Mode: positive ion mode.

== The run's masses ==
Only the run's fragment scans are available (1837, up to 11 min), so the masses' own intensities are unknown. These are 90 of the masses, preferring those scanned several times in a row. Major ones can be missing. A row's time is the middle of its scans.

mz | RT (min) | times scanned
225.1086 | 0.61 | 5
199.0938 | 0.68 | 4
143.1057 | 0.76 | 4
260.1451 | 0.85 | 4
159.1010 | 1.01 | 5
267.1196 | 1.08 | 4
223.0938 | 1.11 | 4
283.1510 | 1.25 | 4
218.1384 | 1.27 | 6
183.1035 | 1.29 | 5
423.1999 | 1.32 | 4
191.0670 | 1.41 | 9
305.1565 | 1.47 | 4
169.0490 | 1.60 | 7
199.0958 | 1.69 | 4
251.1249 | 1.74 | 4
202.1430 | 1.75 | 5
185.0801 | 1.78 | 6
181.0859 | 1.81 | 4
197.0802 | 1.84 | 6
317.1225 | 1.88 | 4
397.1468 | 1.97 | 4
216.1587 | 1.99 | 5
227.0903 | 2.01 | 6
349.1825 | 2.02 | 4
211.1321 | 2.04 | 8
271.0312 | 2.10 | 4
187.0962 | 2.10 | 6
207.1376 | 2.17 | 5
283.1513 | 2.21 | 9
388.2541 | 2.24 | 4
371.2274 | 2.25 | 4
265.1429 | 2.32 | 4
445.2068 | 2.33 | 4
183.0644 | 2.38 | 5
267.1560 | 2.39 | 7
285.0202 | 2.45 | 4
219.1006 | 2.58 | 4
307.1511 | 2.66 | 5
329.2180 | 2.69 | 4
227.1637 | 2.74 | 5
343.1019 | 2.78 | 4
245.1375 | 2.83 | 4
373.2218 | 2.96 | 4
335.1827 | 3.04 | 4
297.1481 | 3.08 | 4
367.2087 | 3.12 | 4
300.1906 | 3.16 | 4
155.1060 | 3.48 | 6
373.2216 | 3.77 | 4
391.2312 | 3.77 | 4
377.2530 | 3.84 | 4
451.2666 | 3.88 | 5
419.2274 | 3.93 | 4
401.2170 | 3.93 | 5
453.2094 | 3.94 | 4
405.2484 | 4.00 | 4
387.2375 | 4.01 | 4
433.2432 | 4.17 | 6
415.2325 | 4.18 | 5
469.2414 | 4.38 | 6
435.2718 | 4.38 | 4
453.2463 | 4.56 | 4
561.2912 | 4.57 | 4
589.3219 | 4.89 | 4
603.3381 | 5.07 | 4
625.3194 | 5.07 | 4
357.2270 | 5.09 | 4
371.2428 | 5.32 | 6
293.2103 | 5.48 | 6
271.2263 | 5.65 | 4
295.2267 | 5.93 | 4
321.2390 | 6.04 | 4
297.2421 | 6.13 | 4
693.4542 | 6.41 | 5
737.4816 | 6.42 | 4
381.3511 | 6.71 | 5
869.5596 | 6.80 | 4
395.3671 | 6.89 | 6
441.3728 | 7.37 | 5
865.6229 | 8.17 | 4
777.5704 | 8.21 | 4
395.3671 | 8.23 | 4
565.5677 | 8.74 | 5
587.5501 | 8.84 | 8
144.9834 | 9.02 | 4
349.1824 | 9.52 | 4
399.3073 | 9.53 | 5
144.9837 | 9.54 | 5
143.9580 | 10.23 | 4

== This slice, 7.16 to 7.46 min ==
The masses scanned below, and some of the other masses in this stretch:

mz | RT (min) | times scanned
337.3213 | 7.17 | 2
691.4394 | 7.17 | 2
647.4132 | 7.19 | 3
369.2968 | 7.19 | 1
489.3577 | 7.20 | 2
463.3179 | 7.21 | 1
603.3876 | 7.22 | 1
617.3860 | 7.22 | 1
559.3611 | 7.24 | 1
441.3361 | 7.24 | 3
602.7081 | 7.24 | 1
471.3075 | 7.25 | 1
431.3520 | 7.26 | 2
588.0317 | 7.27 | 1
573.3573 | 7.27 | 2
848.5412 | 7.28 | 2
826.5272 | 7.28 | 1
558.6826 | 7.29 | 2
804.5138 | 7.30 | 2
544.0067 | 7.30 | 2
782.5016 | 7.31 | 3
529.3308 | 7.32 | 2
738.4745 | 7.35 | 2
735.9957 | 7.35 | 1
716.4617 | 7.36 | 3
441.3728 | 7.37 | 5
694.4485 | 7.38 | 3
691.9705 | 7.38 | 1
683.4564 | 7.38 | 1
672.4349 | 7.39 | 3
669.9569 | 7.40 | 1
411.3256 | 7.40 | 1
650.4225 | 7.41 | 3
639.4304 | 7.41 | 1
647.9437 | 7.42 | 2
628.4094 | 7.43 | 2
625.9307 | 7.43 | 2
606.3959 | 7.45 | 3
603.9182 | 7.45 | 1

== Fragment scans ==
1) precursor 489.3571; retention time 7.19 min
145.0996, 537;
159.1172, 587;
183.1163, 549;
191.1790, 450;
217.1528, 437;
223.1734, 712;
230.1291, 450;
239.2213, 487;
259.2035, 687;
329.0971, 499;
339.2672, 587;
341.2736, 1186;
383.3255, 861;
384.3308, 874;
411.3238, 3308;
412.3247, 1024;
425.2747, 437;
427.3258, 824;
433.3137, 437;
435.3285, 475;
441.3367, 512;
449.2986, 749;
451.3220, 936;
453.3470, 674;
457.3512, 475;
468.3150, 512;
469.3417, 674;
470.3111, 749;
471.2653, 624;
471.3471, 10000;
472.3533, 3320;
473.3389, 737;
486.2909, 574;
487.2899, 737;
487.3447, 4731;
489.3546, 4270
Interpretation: C30H49O5+; most likely C30H48O5 as [M+H]+. No structure assigned. (p = 0.80).
Structure candidates for C30H48O5 [M+H]+, most likely first:
  CC(=O)OC1CCC2(C)C(O)(CC(=O)C3C4CCC(C(C)CCC(C)C(C)C)C4(C)CC4OC432)C1 (0.11)
  bayogenin, CC1(C)CCC2(C(=O)O)CCC3(C)C(=CCC4C5(C)CC(O)C(O)C(C)(CO)C5CCC43C)C2C1 (0.06)
  other (0.83)
Assigned peaks:
  489.3546: C30H49O5+ (precursor)
  471.3471: C30H47O4+ (H2O lost)
  441.3367: C29H45O3+ (CH4O2 lost)
  411.3238: C28H43O2+ (C2H6O3 lost)
  339.2672: C24H35O+
  191.1790: C14H23+
  183.1163: C14H15+
  159.1172: C12H15+

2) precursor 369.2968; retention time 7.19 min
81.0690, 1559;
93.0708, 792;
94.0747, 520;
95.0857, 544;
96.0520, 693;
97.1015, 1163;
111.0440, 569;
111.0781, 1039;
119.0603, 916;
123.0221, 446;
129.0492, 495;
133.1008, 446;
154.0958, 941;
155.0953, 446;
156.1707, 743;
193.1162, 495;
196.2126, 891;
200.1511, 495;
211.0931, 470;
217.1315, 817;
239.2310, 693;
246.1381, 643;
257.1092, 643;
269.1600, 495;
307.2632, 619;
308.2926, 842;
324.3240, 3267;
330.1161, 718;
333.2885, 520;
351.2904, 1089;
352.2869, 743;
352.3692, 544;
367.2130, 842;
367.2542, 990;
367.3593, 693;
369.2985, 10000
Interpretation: Ion formula C20H42NaO4+; adduct and structure open. Another ion of the same compound would help confirm this.

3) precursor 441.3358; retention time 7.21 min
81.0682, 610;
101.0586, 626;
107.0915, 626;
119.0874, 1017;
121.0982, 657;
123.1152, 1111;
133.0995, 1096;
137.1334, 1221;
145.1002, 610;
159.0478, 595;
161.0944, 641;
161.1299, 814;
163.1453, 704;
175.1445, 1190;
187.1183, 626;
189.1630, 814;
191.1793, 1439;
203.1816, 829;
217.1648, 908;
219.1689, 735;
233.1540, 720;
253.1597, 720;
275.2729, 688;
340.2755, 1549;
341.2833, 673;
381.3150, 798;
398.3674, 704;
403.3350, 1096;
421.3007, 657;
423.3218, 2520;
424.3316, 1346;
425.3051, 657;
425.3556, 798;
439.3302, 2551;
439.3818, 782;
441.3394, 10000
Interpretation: Mass differences fit C2H4O2 to 381.3150. Low-mass fragments fit 145.1002 C11H13+. No confident formula. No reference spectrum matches.

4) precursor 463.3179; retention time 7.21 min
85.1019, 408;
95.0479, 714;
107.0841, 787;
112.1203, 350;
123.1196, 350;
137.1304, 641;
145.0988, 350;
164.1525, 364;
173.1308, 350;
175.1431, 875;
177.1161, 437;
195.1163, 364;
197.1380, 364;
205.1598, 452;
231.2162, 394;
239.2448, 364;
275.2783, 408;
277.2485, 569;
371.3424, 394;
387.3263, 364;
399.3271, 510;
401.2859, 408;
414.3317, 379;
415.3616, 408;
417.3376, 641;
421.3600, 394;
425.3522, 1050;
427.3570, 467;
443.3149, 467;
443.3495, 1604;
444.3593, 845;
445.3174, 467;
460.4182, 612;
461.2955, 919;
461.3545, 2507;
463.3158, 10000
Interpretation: Ion formula C29H44NaO3+; adduct and structure open. Another ion of the same compound would help confirm this.

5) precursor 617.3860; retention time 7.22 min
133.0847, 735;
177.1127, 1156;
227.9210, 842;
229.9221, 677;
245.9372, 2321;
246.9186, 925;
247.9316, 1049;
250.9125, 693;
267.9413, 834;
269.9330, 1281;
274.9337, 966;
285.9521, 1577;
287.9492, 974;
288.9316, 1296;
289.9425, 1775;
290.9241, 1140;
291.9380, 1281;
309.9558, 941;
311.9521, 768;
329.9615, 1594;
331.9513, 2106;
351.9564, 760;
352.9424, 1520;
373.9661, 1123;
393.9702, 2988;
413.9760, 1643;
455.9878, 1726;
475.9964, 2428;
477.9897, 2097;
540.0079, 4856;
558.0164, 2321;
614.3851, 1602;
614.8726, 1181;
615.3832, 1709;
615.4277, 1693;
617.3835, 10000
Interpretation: Tentative composition C30H58NaO11+. This spectrum alone may not be enough to confirm it. Much of the strong signal is not assigned to this ion.

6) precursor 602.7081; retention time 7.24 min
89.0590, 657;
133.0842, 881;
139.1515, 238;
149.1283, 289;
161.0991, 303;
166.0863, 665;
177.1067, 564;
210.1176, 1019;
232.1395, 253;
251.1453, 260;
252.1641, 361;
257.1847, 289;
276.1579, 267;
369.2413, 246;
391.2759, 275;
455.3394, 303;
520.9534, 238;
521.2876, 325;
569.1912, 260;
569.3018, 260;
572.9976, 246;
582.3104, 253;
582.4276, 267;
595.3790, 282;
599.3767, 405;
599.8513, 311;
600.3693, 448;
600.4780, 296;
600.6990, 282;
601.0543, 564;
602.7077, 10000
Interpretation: Low-mass fragments fit 166.0863 C9H12NO2+, 149.1283 C6H17N2O2+, 89.0590 C4H9O2+. No confident formula. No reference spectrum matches.

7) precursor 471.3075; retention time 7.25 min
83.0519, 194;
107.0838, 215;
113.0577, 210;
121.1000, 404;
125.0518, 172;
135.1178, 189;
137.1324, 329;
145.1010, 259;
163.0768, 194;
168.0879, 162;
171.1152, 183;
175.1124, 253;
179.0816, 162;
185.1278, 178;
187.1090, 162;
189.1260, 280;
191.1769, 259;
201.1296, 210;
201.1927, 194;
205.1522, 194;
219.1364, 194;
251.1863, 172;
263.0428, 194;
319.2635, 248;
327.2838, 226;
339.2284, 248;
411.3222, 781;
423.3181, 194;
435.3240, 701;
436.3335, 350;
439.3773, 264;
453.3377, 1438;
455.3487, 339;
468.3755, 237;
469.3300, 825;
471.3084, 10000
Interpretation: Low-mass fragments fit 145.1010 C11H13+, 137.1324 C10H17+. No confident formula. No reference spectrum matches.

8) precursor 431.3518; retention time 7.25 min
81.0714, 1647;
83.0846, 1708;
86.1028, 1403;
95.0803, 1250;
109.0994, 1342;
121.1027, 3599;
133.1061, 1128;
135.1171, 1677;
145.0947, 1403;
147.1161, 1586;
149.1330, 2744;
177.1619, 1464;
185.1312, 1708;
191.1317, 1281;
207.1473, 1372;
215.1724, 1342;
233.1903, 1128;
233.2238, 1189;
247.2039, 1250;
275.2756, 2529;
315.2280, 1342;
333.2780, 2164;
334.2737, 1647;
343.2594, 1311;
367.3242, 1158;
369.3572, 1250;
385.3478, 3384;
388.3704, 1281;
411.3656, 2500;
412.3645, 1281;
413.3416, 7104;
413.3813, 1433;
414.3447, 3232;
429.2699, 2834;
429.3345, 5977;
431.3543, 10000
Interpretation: Mass differences fit H2O to 413.3416. Low-mass fragments fit 147.1161 C11H15+, 135.1171 C10H15+, 83.0846 C6H11+. No confident formula. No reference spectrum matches.

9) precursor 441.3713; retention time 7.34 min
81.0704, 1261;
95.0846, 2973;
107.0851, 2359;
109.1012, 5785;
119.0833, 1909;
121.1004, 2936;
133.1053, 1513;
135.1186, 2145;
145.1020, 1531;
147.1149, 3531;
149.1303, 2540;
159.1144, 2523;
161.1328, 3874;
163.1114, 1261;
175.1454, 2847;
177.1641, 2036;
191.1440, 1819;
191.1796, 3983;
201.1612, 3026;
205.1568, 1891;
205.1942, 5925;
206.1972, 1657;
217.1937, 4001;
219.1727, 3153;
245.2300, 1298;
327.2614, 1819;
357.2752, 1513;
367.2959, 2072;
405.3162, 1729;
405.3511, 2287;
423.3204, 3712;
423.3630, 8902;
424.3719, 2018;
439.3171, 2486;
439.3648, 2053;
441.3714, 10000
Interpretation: Ion formula C30H49O2+; adduct and structure open.

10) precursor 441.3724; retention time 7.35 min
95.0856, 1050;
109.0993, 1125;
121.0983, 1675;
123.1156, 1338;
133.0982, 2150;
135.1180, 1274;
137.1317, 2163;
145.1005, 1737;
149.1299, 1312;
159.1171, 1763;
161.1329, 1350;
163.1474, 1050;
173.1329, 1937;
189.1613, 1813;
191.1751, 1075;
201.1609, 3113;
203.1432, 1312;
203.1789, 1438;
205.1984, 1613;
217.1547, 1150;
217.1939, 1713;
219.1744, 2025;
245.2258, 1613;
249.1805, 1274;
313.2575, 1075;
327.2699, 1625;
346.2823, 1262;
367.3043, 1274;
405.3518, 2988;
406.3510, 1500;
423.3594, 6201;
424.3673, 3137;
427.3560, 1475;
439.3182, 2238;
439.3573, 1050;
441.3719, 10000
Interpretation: Ion formula C30H49O2+; adduct and structure open. (p = 1.00).
Structure candidates, most likely first:
  soyasapogenol B, CC1(C)CC(O)C2(C)CCC3(C)C(=CCC4C5(C)CCC(O)C(C)(CO)C5CCC43C)C2C1 as [M+H-H2O]+ (0.07)
  Betulinaldehyde, C=C(C)C1CCC2(C=O)CCC3(C)C(CCC4C5(C)CCC(O)C(C)(C)C5CCC43C)C12 as [M+H]+ (0.06)
  other (0.87)
Assigned peaks:
  441.3719: C30H49O2+ (precursor)
  427.3560: C29H47O2+ (CH2 lost)
  424.3673: C30H48O+•
  423.3594: C30H47O+ (H2O lost)
  405.3518: C30H45+ (2 H2O lost)
  245.2258: C18H29+
  219.1744: C15H23O+
  217.1939: C16H25+
  203.1789: C15H23+
  203.1432: C14H19O+
  173.1329: C13H17+
  163.1474: C12H19+
  161.1329: C12H17+
  159.1171: C12H15+
  145.1005: C11H13+
  137.1317: C10H17+
  123.1156: C9H15+
  95.0856: C7H11+

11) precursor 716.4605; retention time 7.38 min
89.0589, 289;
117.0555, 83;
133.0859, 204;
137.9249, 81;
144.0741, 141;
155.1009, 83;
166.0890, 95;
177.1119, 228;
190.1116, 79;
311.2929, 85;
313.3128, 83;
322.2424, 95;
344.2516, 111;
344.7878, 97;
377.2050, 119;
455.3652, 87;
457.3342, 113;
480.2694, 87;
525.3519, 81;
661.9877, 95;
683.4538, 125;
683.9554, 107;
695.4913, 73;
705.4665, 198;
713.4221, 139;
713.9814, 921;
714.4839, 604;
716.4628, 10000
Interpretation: Tentative composition C34H70NO12S+.

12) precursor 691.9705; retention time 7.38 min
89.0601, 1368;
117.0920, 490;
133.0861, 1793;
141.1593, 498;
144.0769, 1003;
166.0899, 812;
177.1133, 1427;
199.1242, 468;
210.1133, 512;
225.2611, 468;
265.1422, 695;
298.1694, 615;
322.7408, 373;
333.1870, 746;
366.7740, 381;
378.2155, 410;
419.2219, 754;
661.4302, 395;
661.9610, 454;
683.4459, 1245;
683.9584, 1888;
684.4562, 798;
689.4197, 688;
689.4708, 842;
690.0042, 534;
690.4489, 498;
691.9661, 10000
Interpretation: Mass differences fit CH2O to 661.9610. Low-mass fragments fit 133.0861 C6H13O3+, 89.0601 C4H9O2+. No confident formula. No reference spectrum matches.

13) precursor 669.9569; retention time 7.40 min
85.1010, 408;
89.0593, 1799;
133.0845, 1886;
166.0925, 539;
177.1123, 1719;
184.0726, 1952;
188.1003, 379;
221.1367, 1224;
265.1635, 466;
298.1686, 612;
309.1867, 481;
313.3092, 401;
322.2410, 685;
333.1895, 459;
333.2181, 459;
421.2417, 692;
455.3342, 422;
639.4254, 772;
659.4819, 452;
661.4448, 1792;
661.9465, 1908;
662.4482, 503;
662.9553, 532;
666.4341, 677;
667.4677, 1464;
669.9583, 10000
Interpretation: Low-mass fragments fit 89.0593 C4H9O2+, 85.1010 C6H13+. No confident formula. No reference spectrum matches.

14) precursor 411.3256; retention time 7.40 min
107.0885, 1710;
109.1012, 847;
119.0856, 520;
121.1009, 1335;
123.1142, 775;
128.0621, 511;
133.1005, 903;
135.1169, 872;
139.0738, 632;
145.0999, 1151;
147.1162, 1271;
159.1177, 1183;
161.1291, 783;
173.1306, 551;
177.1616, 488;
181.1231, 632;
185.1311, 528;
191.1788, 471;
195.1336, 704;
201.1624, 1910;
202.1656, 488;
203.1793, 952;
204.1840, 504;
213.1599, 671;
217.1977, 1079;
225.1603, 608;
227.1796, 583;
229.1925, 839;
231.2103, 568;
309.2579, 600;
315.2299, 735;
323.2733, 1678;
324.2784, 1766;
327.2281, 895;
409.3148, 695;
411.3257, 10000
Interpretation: Ion formula C28H43O2+; adduct and structure open.

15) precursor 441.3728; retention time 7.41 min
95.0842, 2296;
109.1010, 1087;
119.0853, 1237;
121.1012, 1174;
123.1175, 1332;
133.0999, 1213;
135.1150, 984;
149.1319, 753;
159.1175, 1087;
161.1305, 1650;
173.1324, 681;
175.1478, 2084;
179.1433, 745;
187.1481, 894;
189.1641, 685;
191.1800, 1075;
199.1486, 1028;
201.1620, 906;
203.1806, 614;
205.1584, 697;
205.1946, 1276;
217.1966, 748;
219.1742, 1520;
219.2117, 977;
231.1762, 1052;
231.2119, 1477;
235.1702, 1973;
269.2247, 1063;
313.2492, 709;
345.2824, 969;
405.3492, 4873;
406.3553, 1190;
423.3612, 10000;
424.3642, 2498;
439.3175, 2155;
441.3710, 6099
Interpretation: C30H49O2+; most likely C30H48O2 as [M+H]+. No structure assigned. (p = 0.96).
Assigned peaks:
  441.3710: C30H49O2+ (precursor)
  423.3612: C30H47O+ (H2O lost)
  405.3492: C30H45+ (2 H2O lost)
  269.2247: C20H29+
  219.1742: C15H23O+
  205.1946: C15H25+
  205.1584: C14H21O+
  199.1486: C15H19+
  191.1800: C14H23+
  189.1641: C14H21+
  187.1481: C14H19+
  179.1433: C12H19O+
  175.1478: C13H19+
  173.1324: C13H17+
  159.1175: C12H15+
  149.1319: C11H17+
  123.1175: C9H15+
  121.1012: C9H13+
  119.0853: C9H11+
  109.1010: C8H13+

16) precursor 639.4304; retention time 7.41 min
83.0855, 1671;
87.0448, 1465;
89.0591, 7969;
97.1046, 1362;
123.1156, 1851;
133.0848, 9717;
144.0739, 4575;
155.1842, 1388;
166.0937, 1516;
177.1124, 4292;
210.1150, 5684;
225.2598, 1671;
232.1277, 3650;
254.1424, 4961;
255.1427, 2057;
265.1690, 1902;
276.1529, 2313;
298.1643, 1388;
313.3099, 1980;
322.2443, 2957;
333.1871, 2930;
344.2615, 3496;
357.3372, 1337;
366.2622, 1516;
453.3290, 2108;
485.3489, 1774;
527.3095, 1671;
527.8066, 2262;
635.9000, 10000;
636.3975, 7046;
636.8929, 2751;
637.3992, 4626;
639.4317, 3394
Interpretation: Low-mass fragments fit 89.0591 C4H9O2+, 83.0855 C6H11+. No confident formula. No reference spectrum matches.

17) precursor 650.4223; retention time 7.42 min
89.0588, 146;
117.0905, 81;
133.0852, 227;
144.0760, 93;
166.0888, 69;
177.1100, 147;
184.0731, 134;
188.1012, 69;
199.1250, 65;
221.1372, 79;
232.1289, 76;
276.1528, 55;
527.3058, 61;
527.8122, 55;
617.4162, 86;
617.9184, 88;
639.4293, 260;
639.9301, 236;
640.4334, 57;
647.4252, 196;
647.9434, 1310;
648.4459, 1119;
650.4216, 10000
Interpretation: Low-mass fragments fit 144.0760 C5H10N3O2+, 89.0588 C4H9O2+. No confident formula. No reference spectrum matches.

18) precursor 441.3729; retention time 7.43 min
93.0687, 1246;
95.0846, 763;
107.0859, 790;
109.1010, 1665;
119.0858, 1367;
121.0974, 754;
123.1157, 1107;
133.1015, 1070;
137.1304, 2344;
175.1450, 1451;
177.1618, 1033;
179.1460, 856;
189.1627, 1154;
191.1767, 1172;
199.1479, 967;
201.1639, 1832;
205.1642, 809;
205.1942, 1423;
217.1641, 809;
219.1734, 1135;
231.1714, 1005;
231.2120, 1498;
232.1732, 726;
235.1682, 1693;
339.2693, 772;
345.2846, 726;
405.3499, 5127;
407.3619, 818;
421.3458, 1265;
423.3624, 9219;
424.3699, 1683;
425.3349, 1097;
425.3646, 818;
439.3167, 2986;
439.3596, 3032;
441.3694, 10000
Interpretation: C30H49O2+; most likely C30H48O2 as [M+H]+. No structure assigned. (p = 0.94).
Assigned peaks:
  441.3694: C30H49O2+ (precursor)
  424.3699: C30H48O+•
  423.3624: C30H47O+ (H2O lost)
  405.3499: C30H45+ (2 H2O lost)
  235.1682: C15H23O2+
  219.1734: C15H23O+
  205.1942: C15H25+
  201.1639: C15H21+
  199.1479: C15H19+
  189.1627: C14H21+
  133.1015: C10H13+
  123.1157: C9H15+
  119.0858: C9H11+
  109.1010: C8H13+
  107.0859: C8H11+
  95.0846: C7H11+
  93.0687: C7H9+

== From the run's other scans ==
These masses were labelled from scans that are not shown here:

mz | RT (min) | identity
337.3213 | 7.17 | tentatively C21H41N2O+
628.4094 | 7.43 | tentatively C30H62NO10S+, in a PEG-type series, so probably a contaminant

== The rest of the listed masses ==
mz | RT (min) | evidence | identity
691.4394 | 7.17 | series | probably a PEG-type polymer or detergent, one of a series with steps of C2H4O
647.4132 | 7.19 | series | probably a PEG-type polymer or detergent, one of a series with steps of C2H4O
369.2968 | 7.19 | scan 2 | probably C20H42NaO4+
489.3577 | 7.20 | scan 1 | probably C30H48O5 [M+H]+
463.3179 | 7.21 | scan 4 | probably C29H44NaO3+
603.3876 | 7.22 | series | probably a PEG-type polymer or detergent, one of a series with steps of C2H4O
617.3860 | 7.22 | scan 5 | tentatively C30H58NaO11+ (the spectrum may be mixed)
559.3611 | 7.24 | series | probably a PEG-type polymer or detergent, one of a series with steps of C2H4O
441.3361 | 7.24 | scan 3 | not assigned
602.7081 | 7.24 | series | probably a PEG-type polymer or detergent, one of a series with steps of C2H4O
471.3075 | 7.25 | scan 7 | not assigned
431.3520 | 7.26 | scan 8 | not assigned
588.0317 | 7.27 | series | probably a PEG-type polymer or detergent, one of a series with steps of C2H4O
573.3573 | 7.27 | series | probably a PEG-type polymer or detergent, one of a series with steps of C2H4O
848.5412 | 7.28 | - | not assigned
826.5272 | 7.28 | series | probably a PEG-type polymer or detergent, one of a series with steps of C2H4O
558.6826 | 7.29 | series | probably a PEG-type polymer or detergent, one of a series with steps of C2H4O
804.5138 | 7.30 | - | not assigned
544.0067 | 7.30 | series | probably a PEG-type polymer or detergent, one of a series with steps of C2H4O
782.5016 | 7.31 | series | probably a PEG-type polymer or detergent, one of a series with steps of C2H4O
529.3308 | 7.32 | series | probably a PEG-type polymer or detergent, one of a series with steps of C2H4O
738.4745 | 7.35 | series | probably a PEG-type polymer or detergent, one of a series with steps of C2H4O
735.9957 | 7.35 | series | probably a PEG-type polymer or detergent, one of a series with steps of C2H4O
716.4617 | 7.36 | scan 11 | tentatively C34H70NO12S+, in a PEG-type series, so probably a contaminant
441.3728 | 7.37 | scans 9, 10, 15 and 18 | probably C30H48O2 [M+H]+
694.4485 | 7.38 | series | probably a PEG-type polymer or detergent, one of a series with steps of C2H4O
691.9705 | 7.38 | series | probably a PEG-type polymer or detergent, one of a series with steps of C2H4O
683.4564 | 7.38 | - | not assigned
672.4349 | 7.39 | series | probably a PEG-type polymer or detergent, one of a series with steps of C2H4O
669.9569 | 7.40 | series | probably a PEG-type polymer or detergent, one of a series with steps of C2H4O
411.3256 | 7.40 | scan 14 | probably C28H43O2+
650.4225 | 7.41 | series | probably a PEG-type polymer or detergent, one of a series with steps of C2H4O
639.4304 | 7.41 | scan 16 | not assigned
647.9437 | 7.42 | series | probably a PEG-type polymer or detergent, one of a series with steps of C2H4O
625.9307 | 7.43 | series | probably a PEG-type polymer or detergent, one of a series with steps of C2H4O
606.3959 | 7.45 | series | probably a PEG-type polymer or detergent, one of a series with steps of C2H4O
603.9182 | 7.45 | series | probably a PEG-type polymer or detergent, one of a series with steps of C2H4O